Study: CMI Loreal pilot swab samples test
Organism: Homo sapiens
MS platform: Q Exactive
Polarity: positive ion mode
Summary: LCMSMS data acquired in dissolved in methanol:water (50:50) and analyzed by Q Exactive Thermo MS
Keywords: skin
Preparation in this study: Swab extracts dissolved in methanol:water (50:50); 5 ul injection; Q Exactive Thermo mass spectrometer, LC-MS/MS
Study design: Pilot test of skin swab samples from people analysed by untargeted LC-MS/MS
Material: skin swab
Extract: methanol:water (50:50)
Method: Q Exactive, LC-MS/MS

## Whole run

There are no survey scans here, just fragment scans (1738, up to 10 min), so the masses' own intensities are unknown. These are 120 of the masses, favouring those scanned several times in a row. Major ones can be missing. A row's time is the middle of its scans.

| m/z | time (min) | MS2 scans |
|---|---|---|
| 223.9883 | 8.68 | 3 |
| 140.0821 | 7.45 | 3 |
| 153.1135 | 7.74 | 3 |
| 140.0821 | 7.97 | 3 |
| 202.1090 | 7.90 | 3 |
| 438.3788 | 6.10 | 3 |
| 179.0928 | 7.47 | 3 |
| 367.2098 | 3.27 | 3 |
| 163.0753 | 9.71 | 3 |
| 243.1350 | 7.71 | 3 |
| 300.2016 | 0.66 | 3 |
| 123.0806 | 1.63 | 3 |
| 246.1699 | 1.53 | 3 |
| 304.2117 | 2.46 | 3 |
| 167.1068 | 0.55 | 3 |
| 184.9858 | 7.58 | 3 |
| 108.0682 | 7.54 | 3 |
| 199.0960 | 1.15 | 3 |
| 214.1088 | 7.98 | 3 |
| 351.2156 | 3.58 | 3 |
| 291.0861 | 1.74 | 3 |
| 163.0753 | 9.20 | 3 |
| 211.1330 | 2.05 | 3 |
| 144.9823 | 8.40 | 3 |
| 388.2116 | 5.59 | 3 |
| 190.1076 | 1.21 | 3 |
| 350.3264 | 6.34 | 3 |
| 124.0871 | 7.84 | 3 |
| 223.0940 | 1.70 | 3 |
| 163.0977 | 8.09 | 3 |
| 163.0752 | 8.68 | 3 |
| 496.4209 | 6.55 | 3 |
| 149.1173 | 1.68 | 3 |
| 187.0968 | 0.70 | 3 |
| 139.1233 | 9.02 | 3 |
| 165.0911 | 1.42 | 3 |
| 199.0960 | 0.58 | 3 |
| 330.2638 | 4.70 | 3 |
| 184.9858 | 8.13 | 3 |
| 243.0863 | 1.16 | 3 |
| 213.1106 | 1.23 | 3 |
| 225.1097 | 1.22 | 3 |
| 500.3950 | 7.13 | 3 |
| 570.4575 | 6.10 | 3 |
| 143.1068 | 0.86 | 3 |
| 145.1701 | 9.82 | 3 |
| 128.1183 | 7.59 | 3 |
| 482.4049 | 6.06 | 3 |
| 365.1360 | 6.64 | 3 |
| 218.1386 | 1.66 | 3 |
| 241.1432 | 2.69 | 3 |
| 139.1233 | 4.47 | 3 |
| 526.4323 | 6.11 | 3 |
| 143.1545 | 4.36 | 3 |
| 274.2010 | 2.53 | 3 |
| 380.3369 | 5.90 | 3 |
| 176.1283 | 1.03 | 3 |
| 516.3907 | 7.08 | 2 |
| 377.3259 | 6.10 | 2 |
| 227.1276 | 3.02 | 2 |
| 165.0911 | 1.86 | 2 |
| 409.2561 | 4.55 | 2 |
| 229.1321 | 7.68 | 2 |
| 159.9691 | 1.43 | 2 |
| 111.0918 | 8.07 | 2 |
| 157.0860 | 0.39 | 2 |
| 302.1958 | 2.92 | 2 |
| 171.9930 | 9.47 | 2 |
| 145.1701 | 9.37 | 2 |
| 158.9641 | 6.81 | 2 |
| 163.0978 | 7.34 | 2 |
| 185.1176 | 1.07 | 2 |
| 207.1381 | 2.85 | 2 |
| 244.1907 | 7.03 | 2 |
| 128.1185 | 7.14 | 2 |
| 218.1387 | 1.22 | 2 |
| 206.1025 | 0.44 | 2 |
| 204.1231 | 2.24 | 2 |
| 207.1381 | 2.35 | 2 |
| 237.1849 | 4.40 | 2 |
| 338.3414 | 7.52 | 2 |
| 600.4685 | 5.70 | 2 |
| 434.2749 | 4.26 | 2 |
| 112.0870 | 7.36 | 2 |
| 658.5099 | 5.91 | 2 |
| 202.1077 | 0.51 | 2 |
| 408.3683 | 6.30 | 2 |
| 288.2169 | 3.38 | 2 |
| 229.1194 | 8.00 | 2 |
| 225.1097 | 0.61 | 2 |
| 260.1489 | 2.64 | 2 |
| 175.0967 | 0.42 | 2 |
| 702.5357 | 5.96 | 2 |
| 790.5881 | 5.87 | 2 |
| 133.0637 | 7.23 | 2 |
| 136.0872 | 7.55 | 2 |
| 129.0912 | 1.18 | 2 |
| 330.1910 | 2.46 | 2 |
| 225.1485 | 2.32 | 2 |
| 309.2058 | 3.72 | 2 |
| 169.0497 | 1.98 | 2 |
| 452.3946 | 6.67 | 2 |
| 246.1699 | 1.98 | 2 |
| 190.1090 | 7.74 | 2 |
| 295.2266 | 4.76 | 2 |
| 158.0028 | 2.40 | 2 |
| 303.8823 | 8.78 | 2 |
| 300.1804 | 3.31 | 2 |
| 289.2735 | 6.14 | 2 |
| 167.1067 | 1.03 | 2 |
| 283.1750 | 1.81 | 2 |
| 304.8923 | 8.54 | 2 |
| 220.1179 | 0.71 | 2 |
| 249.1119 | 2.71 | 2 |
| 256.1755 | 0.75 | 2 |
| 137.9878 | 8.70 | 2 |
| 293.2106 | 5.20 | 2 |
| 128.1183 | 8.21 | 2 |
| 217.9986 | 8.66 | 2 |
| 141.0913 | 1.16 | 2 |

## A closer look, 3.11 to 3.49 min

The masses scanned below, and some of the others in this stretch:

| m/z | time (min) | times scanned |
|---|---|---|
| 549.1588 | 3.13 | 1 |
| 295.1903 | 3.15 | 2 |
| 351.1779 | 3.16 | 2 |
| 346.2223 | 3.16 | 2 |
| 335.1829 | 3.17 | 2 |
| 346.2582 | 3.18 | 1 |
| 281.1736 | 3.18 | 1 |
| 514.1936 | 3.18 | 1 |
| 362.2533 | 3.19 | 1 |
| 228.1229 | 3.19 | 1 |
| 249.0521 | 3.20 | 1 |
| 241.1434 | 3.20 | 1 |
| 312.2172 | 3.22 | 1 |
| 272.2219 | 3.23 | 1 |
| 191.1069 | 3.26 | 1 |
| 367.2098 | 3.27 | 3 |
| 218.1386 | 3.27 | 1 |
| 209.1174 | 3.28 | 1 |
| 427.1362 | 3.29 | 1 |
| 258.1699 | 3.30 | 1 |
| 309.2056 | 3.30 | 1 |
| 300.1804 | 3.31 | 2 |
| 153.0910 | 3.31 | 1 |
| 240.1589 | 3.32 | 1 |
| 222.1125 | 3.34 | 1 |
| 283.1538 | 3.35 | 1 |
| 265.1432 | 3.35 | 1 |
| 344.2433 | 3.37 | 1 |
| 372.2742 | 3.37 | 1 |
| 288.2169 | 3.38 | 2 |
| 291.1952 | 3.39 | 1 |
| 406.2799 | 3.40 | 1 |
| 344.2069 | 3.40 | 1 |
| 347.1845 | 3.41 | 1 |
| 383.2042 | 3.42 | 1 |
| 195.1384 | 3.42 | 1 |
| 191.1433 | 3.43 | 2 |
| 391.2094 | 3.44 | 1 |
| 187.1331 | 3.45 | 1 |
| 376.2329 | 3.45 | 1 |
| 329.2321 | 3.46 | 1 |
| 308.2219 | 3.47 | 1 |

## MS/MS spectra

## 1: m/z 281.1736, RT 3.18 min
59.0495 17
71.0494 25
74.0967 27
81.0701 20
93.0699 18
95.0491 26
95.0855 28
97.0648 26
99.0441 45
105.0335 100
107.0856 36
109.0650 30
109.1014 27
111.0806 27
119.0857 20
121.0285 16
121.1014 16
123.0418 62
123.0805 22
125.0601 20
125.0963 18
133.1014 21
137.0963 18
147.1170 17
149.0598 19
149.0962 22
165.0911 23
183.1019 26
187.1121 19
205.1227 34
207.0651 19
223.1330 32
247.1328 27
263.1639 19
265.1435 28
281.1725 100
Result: Losses from the precursor: H2O to 263.1639. By mass alone: 149.0962 C10H13O+, 147.1170 C11H15+, 137.0963 C9H13O+, 133.1014 C10H13+, 125.0963 C8H13O+, 125.0601 C7H9O2+, 123.0805 C8H11O+, 121.1014 C9H13+, 119.0857 C9H11+, 111.0806 C7H11O+, 109.1014 C8H13+, 109.0650 C7H9O+, 107.0856 C8H11+, 99.0441 C5H7O2+, 97.0648 C6H9O+, 95.0855 C7H11+, 95.0491 C6H7O+, 93.0699 C7H9+, 81.0701 C6H9+, 74.0967 C4H12N+, 71.0494 C4H7O+, 59.0495 C3H7O+. No formula scored well. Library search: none.

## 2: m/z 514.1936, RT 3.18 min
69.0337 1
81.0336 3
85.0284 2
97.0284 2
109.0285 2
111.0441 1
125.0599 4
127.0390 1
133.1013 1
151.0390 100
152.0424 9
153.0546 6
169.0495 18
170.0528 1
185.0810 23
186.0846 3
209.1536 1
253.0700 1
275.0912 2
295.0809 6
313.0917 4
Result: Tentatively COc1cc(C(=O)OCC2OC(Oc3cc(OC)c(OC)c(OC)c3)C(O)C(O)C2O)ccc1O or a related isomer (C23H28O12, [M+NH4]+).
Peak assignments: 295.0809 C14H15O7+; 185.0810 C9H13O4+; 169.0495 C8H9O4+; 153.0546 C8H9O3+; 151.0390 C8H7O3+
Structure candidates for C23H28O12 [M+NH4]+, most likely first: COc1cc(C(=O)OCC2OC(Oc3cc(OC)c(OC)c(OC)c3)C(O)C(O)C2O)ccc1O 0.30; something else 0.70

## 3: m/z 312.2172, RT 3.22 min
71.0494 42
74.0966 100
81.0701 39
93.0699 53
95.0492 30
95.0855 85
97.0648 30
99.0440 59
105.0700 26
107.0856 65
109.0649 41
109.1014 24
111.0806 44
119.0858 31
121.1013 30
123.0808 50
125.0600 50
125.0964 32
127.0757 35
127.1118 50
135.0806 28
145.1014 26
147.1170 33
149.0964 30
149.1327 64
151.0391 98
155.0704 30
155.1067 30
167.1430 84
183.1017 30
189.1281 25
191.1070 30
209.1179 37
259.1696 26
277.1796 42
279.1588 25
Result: Best ion formula, uncertain: C17H30NO4+.
Peak assignments: 277.1796 C17H25O3+ loss of H2O + NH3; 259.1696 C17H23O2+ loss of 2 H2O + NH3; 209.1179 C12H17O3+; 183.1017 C10H15O3+; 167.1430 C11H19O+; 155.1067 C9H15O2+; 155.0704 C8H11O3+; 151.0391 C8H7O3+; 149.1327 C11H17+; 149.0964 C10H13O+; 147.1170 C11H15+; 145.1014 C11H13+; 135.0806 C9H11O+; 127.1118 C8H15O+; 127.0757 C7H11O2+; 125.0964 C8H13O+; 125.0600 C7H9O2+; 123.0808 C8H11O+; 121.1013 C9H13+; 119.0858 C9H11+; 111.0806 C7H11O+; 109.1014 C8H13+; 109.0649 C7H9O+; 107.0856 C8H11+; 105.0700 C8H9+; 99.0440 C5H7O2+; 97.0648 C6H9O+; 95.0855 C7H11+; 95.0492 C6H7O+; 93.0699 C7H9+; 81.0701 C6H9+; 74.0966 C4H12N+; 71.0494 C4H7O+

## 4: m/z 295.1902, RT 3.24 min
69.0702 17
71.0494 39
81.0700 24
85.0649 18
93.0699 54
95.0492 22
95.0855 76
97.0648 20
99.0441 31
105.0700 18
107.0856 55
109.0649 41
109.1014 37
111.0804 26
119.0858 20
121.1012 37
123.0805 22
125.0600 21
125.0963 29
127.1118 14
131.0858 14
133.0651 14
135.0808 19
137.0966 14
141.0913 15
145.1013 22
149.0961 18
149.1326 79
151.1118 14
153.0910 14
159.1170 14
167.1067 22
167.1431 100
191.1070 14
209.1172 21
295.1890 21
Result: Ion C17H27O4+, likely [M+H]+ of C17H26O4; structure open.
Peak assignments: 295.1890 C17H27O4+ (precursor); 209.1172 C12H17O3+ loss of C5H10O; 191.1070 C12H15O2+; 167.1431 C11H19O+; 167.1067 C10H15O2+; 159.1170 C12H15+; 153.0910 C9H13O2+; 151.1118 C10H15O+; 149.1326 C11H17+; 149.0961 C10H13O+; 145.1013 C11H13+; 141.0913 C8H13O2+; 137.0966 C9H13O+; 135.0808 C9H11O+; 133.0651 C9H9O+; 131.0858 C10H11+; 127.1118 C8H15O+; 125.0963 C8H13O+; 125.0600 C7H9O2+; 123.0805 C8H11O+; 121.1012 C9H13+; 119.0858 C9H11+; 111.0804 C7H11O+; 109.1014 C8H13+; 109.0649 C7H9O+; 107.0856 C8H11+; 105.0700 C8H9+; 99.0441 C5H7O2+; 97.0648 C6H9O+; 95.0855 C7H11+; 95.0492 C6H7O+; 93.0699 C7H9+; 85.0649 C5H9O+; 81.0700 C6H9+; 71.0494 C4H7O+; 69.0702 C5H9+

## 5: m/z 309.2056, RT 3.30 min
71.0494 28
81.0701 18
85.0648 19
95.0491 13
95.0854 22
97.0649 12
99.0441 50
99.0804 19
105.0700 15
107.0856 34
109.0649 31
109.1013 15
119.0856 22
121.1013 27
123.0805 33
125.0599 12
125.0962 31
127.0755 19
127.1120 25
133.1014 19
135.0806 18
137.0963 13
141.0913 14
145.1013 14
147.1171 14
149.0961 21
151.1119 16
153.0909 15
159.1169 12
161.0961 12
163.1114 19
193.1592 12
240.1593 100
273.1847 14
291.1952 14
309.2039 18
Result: Composition C18H29O4+; not identified further.
Peak assignments: 309.2039 C18H29O4+ (precursor); 291.1952 C18H27O3+ loss of H2O; 273.1847 C18H25O2+ loss of 2 H2O; 193.1592 C13H21O+; 163.1114 C11H15O+; 161.0961 C11H13O+; 159.1169 C12H15+; 153.0909 C9H13O2+; 151.1119 C10H15O+; 149.0961 C10H13O+; 147.1171 C11H15+; 145.1013 C11H13+; 141.0913 C8H13O2+; 137.0963 C9H13O+; 135.0806 C9H11O+; 133.1014 C10H13+; 127.1120 C8H15O+; 127.0755 C7H11O2+; 125.0962 C8H13O+; 125.0599 C7H9O2+; 123.0805 C8H11O+; 121.1013 C9H13+; 119.0856 C9H11+; 109.1013 C8H13+; 109.0649 C7H9O+; 107.0856 C8H11+; 105.0700 C8H9+; 99.0804 C6H11O+; 99.0441 C5H7O2+; 97.0649 C6H9O+; 95.0854 C7H11+; 95.0491 C6H7O+; 85.0648 C5H9O+; 81.0701 C6H9+; 71.0494 C4H7O+

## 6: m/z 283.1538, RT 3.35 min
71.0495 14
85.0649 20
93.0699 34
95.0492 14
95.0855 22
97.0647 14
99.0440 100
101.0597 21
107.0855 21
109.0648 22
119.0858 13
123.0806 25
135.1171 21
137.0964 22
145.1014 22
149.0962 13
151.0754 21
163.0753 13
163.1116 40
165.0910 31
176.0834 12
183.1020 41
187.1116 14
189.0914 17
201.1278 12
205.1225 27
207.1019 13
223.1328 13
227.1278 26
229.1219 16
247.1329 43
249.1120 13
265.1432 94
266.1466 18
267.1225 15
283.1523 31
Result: Composition C15H23O5+; not identified further.
Peak assignments: 283.1523 C15H23O5+ (precursor); 267.1225 C14H19O5+ loss of CH4; 265.1432 C15H21O4+ loss of H2O; 249.1120 C14H17O4+; 247.1329 C15H19O3+ loss of 2 H2O; 229.1219 C15H17O2+ loss of 3 H2O; 227.1278 C12H19O4+ loss of C3H4O; 223.1328 C13H19O3+ loss of C2H4O2; 207.1019 C12H15O3+ loss of C3H8O2; 205.1225 C13H17O2+ loss of C2H6O3; 201.1278 C14H17O+; 189.0914 C12H13O2+; 187.1116 C13H15O+; 183.1020 C10H15O3+; 176.0834 C11H12O2+•; 165.0910 C10H13O2+; 163.1116 C11H15O+; 163.0753 C10H11O2+; 151.0754 C9H11O2+; 149.0962 C10H13O+; 145.1014 C11H13+; 137.0964 C9H13O+; 135.1171 C10H15+; 123.0806 C8H11O+; 119.0858 C9H11+; 109.0648 C7H9O+; 107.0855 C8H11+; 101.0597 C5H9O2+; 99.0440 C5H7O2+; 97.0647 C6H9O+; 95.0855 C7H11+; 95.0492 C6H7O+; 93.0699 C7H9+; 85.0649 C5H9O+; 71.0495 C4H7O+

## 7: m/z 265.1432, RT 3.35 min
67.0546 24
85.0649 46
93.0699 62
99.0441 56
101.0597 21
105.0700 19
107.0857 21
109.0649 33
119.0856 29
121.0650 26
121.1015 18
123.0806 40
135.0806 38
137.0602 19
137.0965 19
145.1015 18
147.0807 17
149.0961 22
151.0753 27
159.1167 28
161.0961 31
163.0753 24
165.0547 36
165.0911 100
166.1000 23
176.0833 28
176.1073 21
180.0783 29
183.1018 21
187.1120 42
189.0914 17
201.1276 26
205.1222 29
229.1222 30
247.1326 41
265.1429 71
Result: Composition C15H21O4+; not identified further.
Peak assignments: 265.1429 C15H21O4+ (precursor); 247.1326 C15H19O3+ loss of H2O; 229.1222 C15H17O2+ loss of 2 H2O; 205.1222 C13H17O2+ loss of C2H4O2; 201.1276 C14H17O+ loss of CH2O2 + H2O; 189.0914 C12H13O2+ loss of C3H8O2; 187.1120 C13H15O+ loss of C2H6O3; 183.1018 C10H15O3+ loss of C5H6O; 180.0783 C10H12O3+•; 176.0833 C11H12O2+•; 165.0911 C10H13O2+; 165.0547 C9H9O3+; 163.0753 C10H11O2+; 161.0961 C11H13O+; 159.1167 C12H15+; 151.0753 C9H11O2+; 149.0961 C10H13O+; 147.0807 C10H11O+; 145.1015 C11H13+; 137.0965 C9H13O+; 137.0602 C8H9O2+; 135.0806 C9H11O+; 123.0806 C8H11O+; 121.1015 C9H13+; 121.0650 C8H9O+; 119.0856 C9H11+; 109.0649 C7H9O+; 107.0857 C8H11+; 105.0700 C8H9+; 101.0597 C5H9O2+; 99.0441 C5H7O2+; 93.0699 C7H9+; 85.0649 C5H9O+; 67.0546 C5H7+

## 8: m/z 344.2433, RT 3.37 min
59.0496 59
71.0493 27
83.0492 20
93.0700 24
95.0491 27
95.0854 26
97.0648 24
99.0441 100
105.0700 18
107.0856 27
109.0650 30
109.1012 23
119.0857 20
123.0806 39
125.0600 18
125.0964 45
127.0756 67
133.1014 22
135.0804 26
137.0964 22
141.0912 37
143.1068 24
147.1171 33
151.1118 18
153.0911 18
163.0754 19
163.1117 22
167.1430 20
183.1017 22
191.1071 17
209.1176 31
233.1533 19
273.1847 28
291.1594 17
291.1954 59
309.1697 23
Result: Ion C18H34NO5+, likely [M+NH4]+ of C18H30O5; structure open.
Peak assignments: 291.1954 C18H27O3+ loss of 2 H2O + NH3; 273.1847 C18H25O2+; 233.1533 C15H21O2+; 183.1017 C10H15O3+; 167.1430 C11H19O+; 163.1117 C11H15O+; 163.0754 C10H11O2+; 153.0911 C9H13O2+; 151.1118 C10H15O+; 147.1171 C11H15+; 143.1068 C8H15O2+; 141.0912 C8H13O2+; 137.0964 C9H13O+; 135.0804 C9H11O+; 133.1014 C10H13+; 127.0756 C7H11O2+; 125.0964 C8H13O+; 125.0600 C7H9O2+; 123.0806 C8H11O+; 119.0857 C9H11+; 109.1012 C8H13+; 109.0650 C7H9O+; 107.0856 C8H11+; 105.0700 C8H9+; 99.0441 C5H7O2+; 97.0648 C6H9O+; 95.0854 C7H11+; 95.0491 C6H7O+; 93.0700 C7H9+; 83.0492 C5H7O+; 71.0493 C4H7O+; 59.0496 C3H7O+

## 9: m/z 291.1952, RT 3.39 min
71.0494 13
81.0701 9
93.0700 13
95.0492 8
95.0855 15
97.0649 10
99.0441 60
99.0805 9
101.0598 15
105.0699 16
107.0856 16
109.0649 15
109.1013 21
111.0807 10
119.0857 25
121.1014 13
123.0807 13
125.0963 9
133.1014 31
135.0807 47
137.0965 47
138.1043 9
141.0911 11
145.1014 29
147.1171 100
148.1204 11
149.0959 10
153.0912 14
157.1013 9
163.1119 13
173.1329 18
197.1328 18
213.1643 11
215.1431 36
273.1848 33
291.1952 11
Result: Appears at about the same time as scan 8, and the two masses fit one molecule, C18H30O5, as [M+NH4]+ there and [M+H-2H2O]+ here. So this ion is probably C18H27O3+.
Peak assignments: 291.1952 C18H27O3+ (precursor); 273.1848 C18H25O2+ loss of H2O; 215.1431 C15H19O+ loss of C3H8O2; 213.1643 C16H21+ loss of C2H6O3; 197.1328 C15H17+; 173.1329 C13H17+; 163.1119 C11H15O+; 157.1013 C12H13+; 153.0912 C9H13O2+; 149.0959 C10H13O+; 147.1171 C11H15+; 145.1014 C11H13+; 141.0911 C8H13O2+; 137.0965 C9H13O+; 135.0807 C9H11O+; 133.1014 C10H13+; 125.0963 C8H13O+; 123.0807 C8H11O+; 121.1014 C9H13+; 119.0857 C9H11+; 111.0807 C7H11O+; 109.1013 C8H13+; 109.0649 C7H9O+; 107.0856 C8H11+; 105.0699 C8H9+; 101.0598 C5H9O2+; 99.0805 C6H11O+; 99.0441 C5H7O2+; 97.0649 C6H9O+; 95.0855 C7H11+; 95.0492 C6H7O+; 93.0700 C7H9+; 81.0701 C6H9+; 71.0494 C4H7O+

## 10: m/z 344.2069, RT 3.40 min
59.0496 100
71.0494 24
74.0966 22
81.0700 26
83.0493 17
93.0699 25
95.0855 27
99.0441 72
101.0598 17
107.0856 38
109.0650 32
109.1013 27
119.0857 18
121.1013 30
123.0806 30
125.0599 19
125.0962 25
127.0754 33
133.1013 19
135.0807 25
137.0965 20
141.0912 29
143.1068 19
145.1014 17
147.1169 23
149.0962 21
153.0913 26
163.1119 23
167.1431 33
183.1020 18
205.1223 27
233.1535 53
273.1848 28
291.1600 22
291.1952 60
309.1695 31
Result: Losses from the precursor: H2O + NH3 to 309.1695. By mass alone: 167.1431 C11H19O+, 163.1119 C11H15O+, 153.0913 C9H13O2+, 149.0962 C10H13O+, 147.1169 C11H15+, 143.1068 C8H15O2+, 141.0912 C8H13O2+, 137.0965 C9H13O+, 135.0807 C9H11O+, 133.1013 C10H13+, 127.0754 C7H11O2+, 125.0962 C8H13O+, 125.0599 C7H9O2+, 123.0806 C8H11O+, 121.1013 C9H13+, 119.0857 C9H11+, 109.1013 C8H13+, 109.0650 C7H9O+, 107.0856 C8H11+, 101.0598 C5H9O2+, 99.0441 C5H7O2+, 95.0855 C7H11+, 93.0699 C7H9+, 83.0493 C5H7O+, 81.0700 C6H9+, 74.0966 C4H12N+, 71.0494 C4H7O+, 59.0496 C3H7O+. No formula scored well. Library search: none.

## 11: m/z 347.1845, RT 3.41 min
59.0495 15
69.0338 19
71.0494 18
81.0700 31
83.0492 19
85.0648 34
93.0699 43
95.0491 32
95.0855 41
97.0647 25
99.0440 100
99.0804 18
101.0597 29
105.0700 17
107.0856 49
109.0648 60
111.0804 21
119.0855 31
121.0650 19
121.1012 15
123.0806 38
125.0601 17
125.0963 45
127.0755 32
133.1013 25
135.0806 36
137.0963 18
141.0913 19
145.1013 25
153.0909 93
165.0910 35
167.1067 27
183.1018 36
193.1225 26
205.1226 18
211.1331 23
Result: Ranked ion formulas (unconfirmed): C20H27O5+, score 0.69. If C20H27O5+: peaks explained: 211.1331 C12H19O3+, 205.1226 C13H17O2+, 193.1225 C12H17O2+, 183.1018 C10H15O3+, 167.1067 C10H15O2+, 165.0910 C10H13O2+, 153.0909 C9H13O2+, 145.1013 C11H13+, 141.0913 C8H13O2+, 137.0963 C9H13O+, 135.0806 C9H11O+, 133.1013 C10H13+, 127.0755 C7H11O2+, 125.0963 C8H13O+, 125.0601 C7H9O2+, 123.0806 C8H11O+, 121.1012 C9H13+, 121.0650 C8H9O+, 119.0855 C9H11+, 111.0804 C7H11O+, 109.0648 C7H9O+, 107.0856 C8H11+, 105.0700 C8H9+, 101.0597 C5H9O2+, 99.0804 C6H11O+, 99.0440 C5H7O2+, 97.0647 C6H9O+, 95.0855 C7H11+, 95.0491 C6H7O+, 93.0699 C7H9+, 85.0648 C5H9O+, 83.0492 C5H7O+, 81.0700 C6H9+, 71.0494 C4H7O+, 69.0338 C4H5O+, 59.0495 C3H7O+. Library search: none. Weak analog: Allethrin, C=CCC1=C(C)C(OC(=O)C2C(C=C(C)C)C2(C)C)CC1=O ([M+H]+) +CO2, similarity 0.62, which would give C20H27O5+.

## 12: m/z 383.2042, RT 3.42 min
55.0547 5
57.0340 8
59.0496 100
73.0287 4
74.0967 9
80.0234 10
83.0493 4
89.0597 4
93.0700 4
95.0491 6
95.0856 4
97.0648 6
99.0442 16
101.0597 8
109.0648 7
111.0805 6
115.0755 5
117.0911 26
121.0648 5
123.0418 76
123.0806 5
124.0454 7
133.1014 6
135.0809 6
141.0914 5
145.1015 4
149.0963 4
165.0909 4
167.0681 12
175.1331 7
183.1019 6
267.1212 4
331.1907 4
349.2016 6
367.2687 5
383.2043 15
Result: Best ion formula, uncertain: C18H32NaO7+. This ion alone may not settle the call.
Peak assignments: 383.2043 C18H32NaO7+ (precursor); 267.1212 C12H20NaO5+; 183.1019 C10H15O3+; 175.1331 C9H19O3+; 167.0681 C7H12NaO3+; 165.0909 C10H13O2+; 149.0963 C10H13O+; 141.0914 C8H13O2+; 135.0809 C9H11O+; 133.1014 C10H13+; 123.0806 C8H11O+; 123.0418 C5H8NaO2+; 121.0648 C8H9O+; 117.0911 C6H13O2+; 115.0755 C6H11O2+; 111.0805 C7H11O+; 109.0648 C7H9O+; 101.0597 C5H9O2+; 99.0442 C5H7O2+; 97.0648 C6H9O+; 95.0491 C6H7O+; 89.0597 C4H9O2+; 83.0493 C5H7O+; 59.0496 C3H7O+; 57.0340 C3H5O+; 55.0547 C4H7+

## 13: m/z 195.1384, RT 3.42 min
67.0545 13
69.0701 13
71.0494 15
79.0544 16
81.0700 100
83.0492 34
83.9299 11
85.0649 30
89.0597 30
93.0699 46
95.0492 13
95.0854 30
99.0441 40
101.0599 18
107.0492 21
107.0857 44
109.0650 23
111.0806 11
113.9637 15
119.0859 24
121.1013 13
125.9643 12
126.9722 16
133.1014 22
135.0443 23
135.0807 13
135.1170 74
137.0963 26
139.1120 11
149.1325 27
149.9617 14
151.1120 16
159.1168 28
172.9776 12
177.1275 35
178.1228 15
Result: Composition C12H19O2+; not identified further.
Peak assignments: 177.1275 C12H17O+ loss of H2O; 159.1168 C12H15+ loss of 2 H2O; 151.1120 C10H15O+ loss of C2H4O; 149.1325 C11H17+ loss of CH2O2; 139.1120 C9H15O+ loss of C3H4O; 137.0963 C9H13O+ loss of C3H6O; 135.1170 C10H15+ loss of C2H4O2; 135.0807 C9H11O+ loss of C3H8O; 133.1014 C10H13+ loss of C2H6O2; 121.1013 C9H13+ loss of C3H6O2; 119.0859 C9H11+ loss of C3H8O2; 111.0806 C7H11O+ loss of C5H8O; 109.0650 C7H9O+ loss of C5H10O; 107.0857 C8H11+ loss of C4H8O2; 107.0492 C7H7O+ loss of C5H12O; 101.0599 C5H9O2+ loss of C7H10; 99.0441 C5H7O2+ loss of C7H12; 95.0854 C7H11+; 95.0492 C6H7O+; 93.0699 C7H9+; 85.0649 C5H9O+; 83.0492 C5H7O+; 81.0700 C6H9+; 79.0544 C6H7+; 71.0494 C4H7O+; 69.0701 C5H9+; 67.0545 C5H7+

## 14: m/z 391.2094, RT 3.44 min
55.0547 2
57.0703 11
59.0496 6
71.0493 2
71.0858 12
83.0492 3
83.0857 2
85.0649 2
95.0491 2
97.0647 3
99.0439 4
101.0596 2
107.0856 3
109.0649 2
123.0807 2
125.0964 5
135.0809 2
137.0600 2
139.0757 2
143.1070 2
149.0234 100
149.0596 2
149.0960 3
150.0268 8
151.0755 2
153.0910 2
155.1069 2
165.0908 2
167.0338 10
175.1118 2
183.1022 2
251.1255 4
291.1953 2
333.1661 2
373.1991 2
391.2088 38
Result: Best ion formula, uncertain: C20H32NaO6+.
Peak assignments: 391.2088 C20H32NaO6+ (precursor); 167.0338 C8H7O4+; 149.0234 C8H5O3+; 125.0964 C8H13O+; 71.0858 C5H11+; 59.0496 C3H7O+; 57.0703 C4H9+

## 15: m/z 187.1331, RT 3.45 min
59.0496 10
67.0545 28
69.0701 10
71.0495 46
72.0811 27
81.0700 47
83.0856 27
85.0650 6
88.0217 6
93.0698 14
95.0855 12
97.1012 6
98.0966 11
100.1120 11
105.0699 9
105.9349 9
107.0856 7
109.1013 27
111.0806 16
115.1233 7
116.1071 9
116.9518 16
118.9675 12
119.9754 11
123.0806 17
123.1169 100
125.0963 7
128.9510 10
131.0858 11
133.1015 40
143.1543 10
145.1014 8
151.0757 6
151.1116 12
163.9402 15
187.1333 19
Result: Ion C10H19O3+, likely [M+H]+ of C10H18O3; structure open.
Peak assignments: 187.1333 C10H19O3+ (precursor); 151.1116 C10H15O+ loss of 2 H2O; 133.1015 C10H13+ loss of 3 H2O; 125.0963 C8H13O+ loss of C2H6O2; 123.1169 C9H15+ loss of CH2O2 + H2O; 123.0806 C8H11O+; 111.0806 C7H11O+ loss of C3H8O2; 109.1013 C8H13+ loss of C2H6O3; 107.0856 C8H11+; 105.0699 C8H9+; 97.1012 C7H13+ loss of C3H6O3; 95.0855 C7H11+ loss of C3H8O3; 93.0698 C7H9+; 85.0650 C5H9O+; 83.0856 C6H11+; 81.0700 C6H9+; 71.0495 C4H7O+; 69.0701 C5H9+; 67.0545 C5H7+; 59.0496 C3H7O+

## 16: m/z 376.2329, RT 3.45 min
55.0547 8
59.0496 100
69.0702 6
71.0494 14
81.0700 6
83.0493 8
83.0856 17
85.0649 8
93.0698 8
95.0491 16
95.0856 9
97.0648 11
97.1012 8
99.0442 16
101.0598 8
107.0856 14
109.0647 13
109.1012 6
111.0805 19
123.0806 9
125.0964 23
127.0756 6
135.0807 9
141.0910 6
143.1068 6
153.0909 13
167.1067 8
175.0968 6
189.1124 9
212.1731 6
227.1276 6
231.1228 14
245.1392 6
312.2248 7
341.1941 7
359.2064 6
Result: Composition C18H34NO7+; not identified further.
Peak assignments: 359.2064 C18H31O7+ loss of NH3; 245.1392 C12H21O5+; 231.1228 C11H19O5+; 227.1276 C12H19O4+; 189.1124 C9H17O4+; 175.0968 C8H15O4+; 167.1067 C10H15O2+; 153.0909 C9H13O2+; 143.1068 C8H15O2+; 141.0910 C8H13O2+; 135.0807 C9H11O+; 127.0756 C7H11O2+; 125.0964 C8H13O+; 123.0806 C8H11O+; 111.0805 C7H11O+; 109.1012 C8H13+; 109.0647 C7H9O+; 107.0856 C8H11+; 101.0598 C5H9O2+; 99.0442 C5H7O2+; 97.1012 C7H13+; 97.0648 C6H9O+; 95.0856 C7H11+; 95.0491 C6H7O+; 93.0698 C7H9+; 85.0649 C5H9O+; 83.0856 C6H11+; 83.0493 C5H7O+; 81.0700 C6H9+; 71.0494 C4H7O+; 69.0702 C5H9+; 59.0496 C3H7O+; 55.0547 C4H7+

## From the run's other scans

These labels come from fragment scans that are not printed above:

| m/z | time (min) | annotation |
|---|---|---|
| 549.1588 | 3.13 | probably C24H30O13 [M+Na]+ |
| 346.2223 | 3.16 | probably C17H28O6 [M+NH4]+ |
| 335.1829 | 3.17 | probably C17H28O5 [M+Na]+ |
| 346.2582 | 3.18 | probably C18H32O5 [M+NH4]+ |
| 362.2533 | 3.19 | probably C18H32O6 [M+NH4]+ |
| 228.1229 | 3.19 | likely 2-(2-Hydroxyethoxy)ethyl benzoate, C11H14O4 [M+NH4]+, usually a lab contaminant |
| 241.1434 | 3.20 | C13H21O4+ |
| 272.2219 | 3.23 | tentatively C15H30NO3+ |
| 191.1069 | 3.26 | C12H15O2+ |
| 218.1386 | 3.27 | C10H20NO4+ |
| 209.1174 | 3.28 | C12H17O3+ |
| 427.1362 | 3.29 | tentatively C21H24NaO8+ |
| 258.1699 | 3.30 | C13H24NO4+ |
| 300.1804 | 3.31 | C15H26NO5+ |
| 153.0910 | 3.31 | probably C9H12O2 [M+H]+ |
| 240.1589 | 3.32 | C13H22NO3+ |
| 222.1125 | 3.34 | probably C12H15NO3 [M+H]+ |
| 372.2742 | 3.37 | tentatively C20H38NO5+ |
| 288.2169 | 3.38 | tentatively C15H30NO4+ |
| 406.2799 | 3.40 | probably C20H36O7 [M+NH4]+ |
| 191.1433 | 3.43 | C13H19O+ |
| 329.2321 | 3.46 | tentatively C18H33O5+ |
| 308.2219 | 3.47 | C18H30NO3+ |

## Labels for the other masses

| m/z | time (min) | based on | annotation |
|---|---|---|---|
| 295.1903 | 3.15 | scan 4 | probably C17H26O4 [M+H]+ |
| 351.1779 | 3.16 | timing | probably [M+Na]+ of the molecule that gives 346.2223 (C17H28O6) |
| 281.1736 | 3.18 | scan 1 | not assigned |
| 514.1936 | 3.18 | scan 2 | tentatively COc1cc(C(=O)OCC2OC(Oc3cc(OC)c(OC)c(OC)c3)C(O)C(O)C2O)ccc1O or an isomer, C23H28O12 [M+NH4]+ |
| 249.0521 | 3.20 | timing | probably [M+K]+ of the molecule that gives 228.1229 (likely 2-(2-Hydroxyethoxy)ethyl benzoate), usually a lab contaminant |
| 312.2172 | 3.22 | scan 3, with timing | probably [M+NH4]+ of the molecule that gives 295.1903 (C17H26O4) |
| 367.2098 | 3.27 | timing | probably [M+Na]+ of the molecule that gives 362.2533 (C18H32O6) |
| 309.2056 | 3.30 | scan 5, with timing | probably [M+H-H2O]+ of the molecule that gives 344.2433 (C18H30O5) |
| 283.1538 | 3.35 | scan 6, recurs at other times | C15H23O5+ (perhaps background, or a peak's tail) |
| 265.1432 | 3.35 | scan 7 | C15H21O4+ |
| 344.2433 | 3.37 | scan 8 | probably C18H30O5 [M+NH4]+ |
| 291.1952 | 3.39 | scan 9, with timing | probably [M+H-2H2O]+ of the molecule that gives 344.2433 (C18H30O5) |
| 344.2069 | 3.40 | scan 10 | not assigned |
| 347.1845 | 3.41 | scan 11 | not assigned |
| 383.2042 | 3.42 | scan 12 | tentatively C18H32NaO7+ |
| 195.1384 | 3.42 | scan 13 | C12H19O2+ |
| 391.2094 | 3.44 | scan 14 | tentatively C20H32NaO6+ |
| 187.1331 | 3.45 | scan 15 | probably C10H18O3 [M+H]+ |
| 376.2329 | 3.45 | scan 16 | C18H34NO7+ |

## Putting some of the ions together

- At 3.15 min, 2 masses probably come from one molecule, C17H26O4: 295.1903 [M+H]+ and 312.2172 [M+NH4]+.
- At 3.16 min, 2 masses probably come from one molecule, C17H28O6: 346.2223 [M+NH4]+ and 351.1779 [M+Na]+.
- At 3.19 min, 2 masses probably come from one molecule, C18H32O6: 362.2533 [M+NH4]+ and 367.2098 [M+Na]+.
- At 3.19 min, 2 masses probably come from one molecule, likely 2-(2-Hydroxyethoxy)ethyl benzoate (C11H14O4), usually a lab contaminant: 228.1229 [M+NH4]+ and 249.0521 [M+K]+.
- At 3.37 min, 3 masses probably come from one molecule, C18H30O5: 344.2433 [M+NH4]+, 309.2056 [M+H-H2O]+ and 291.1952 [M+H-2H2O]+.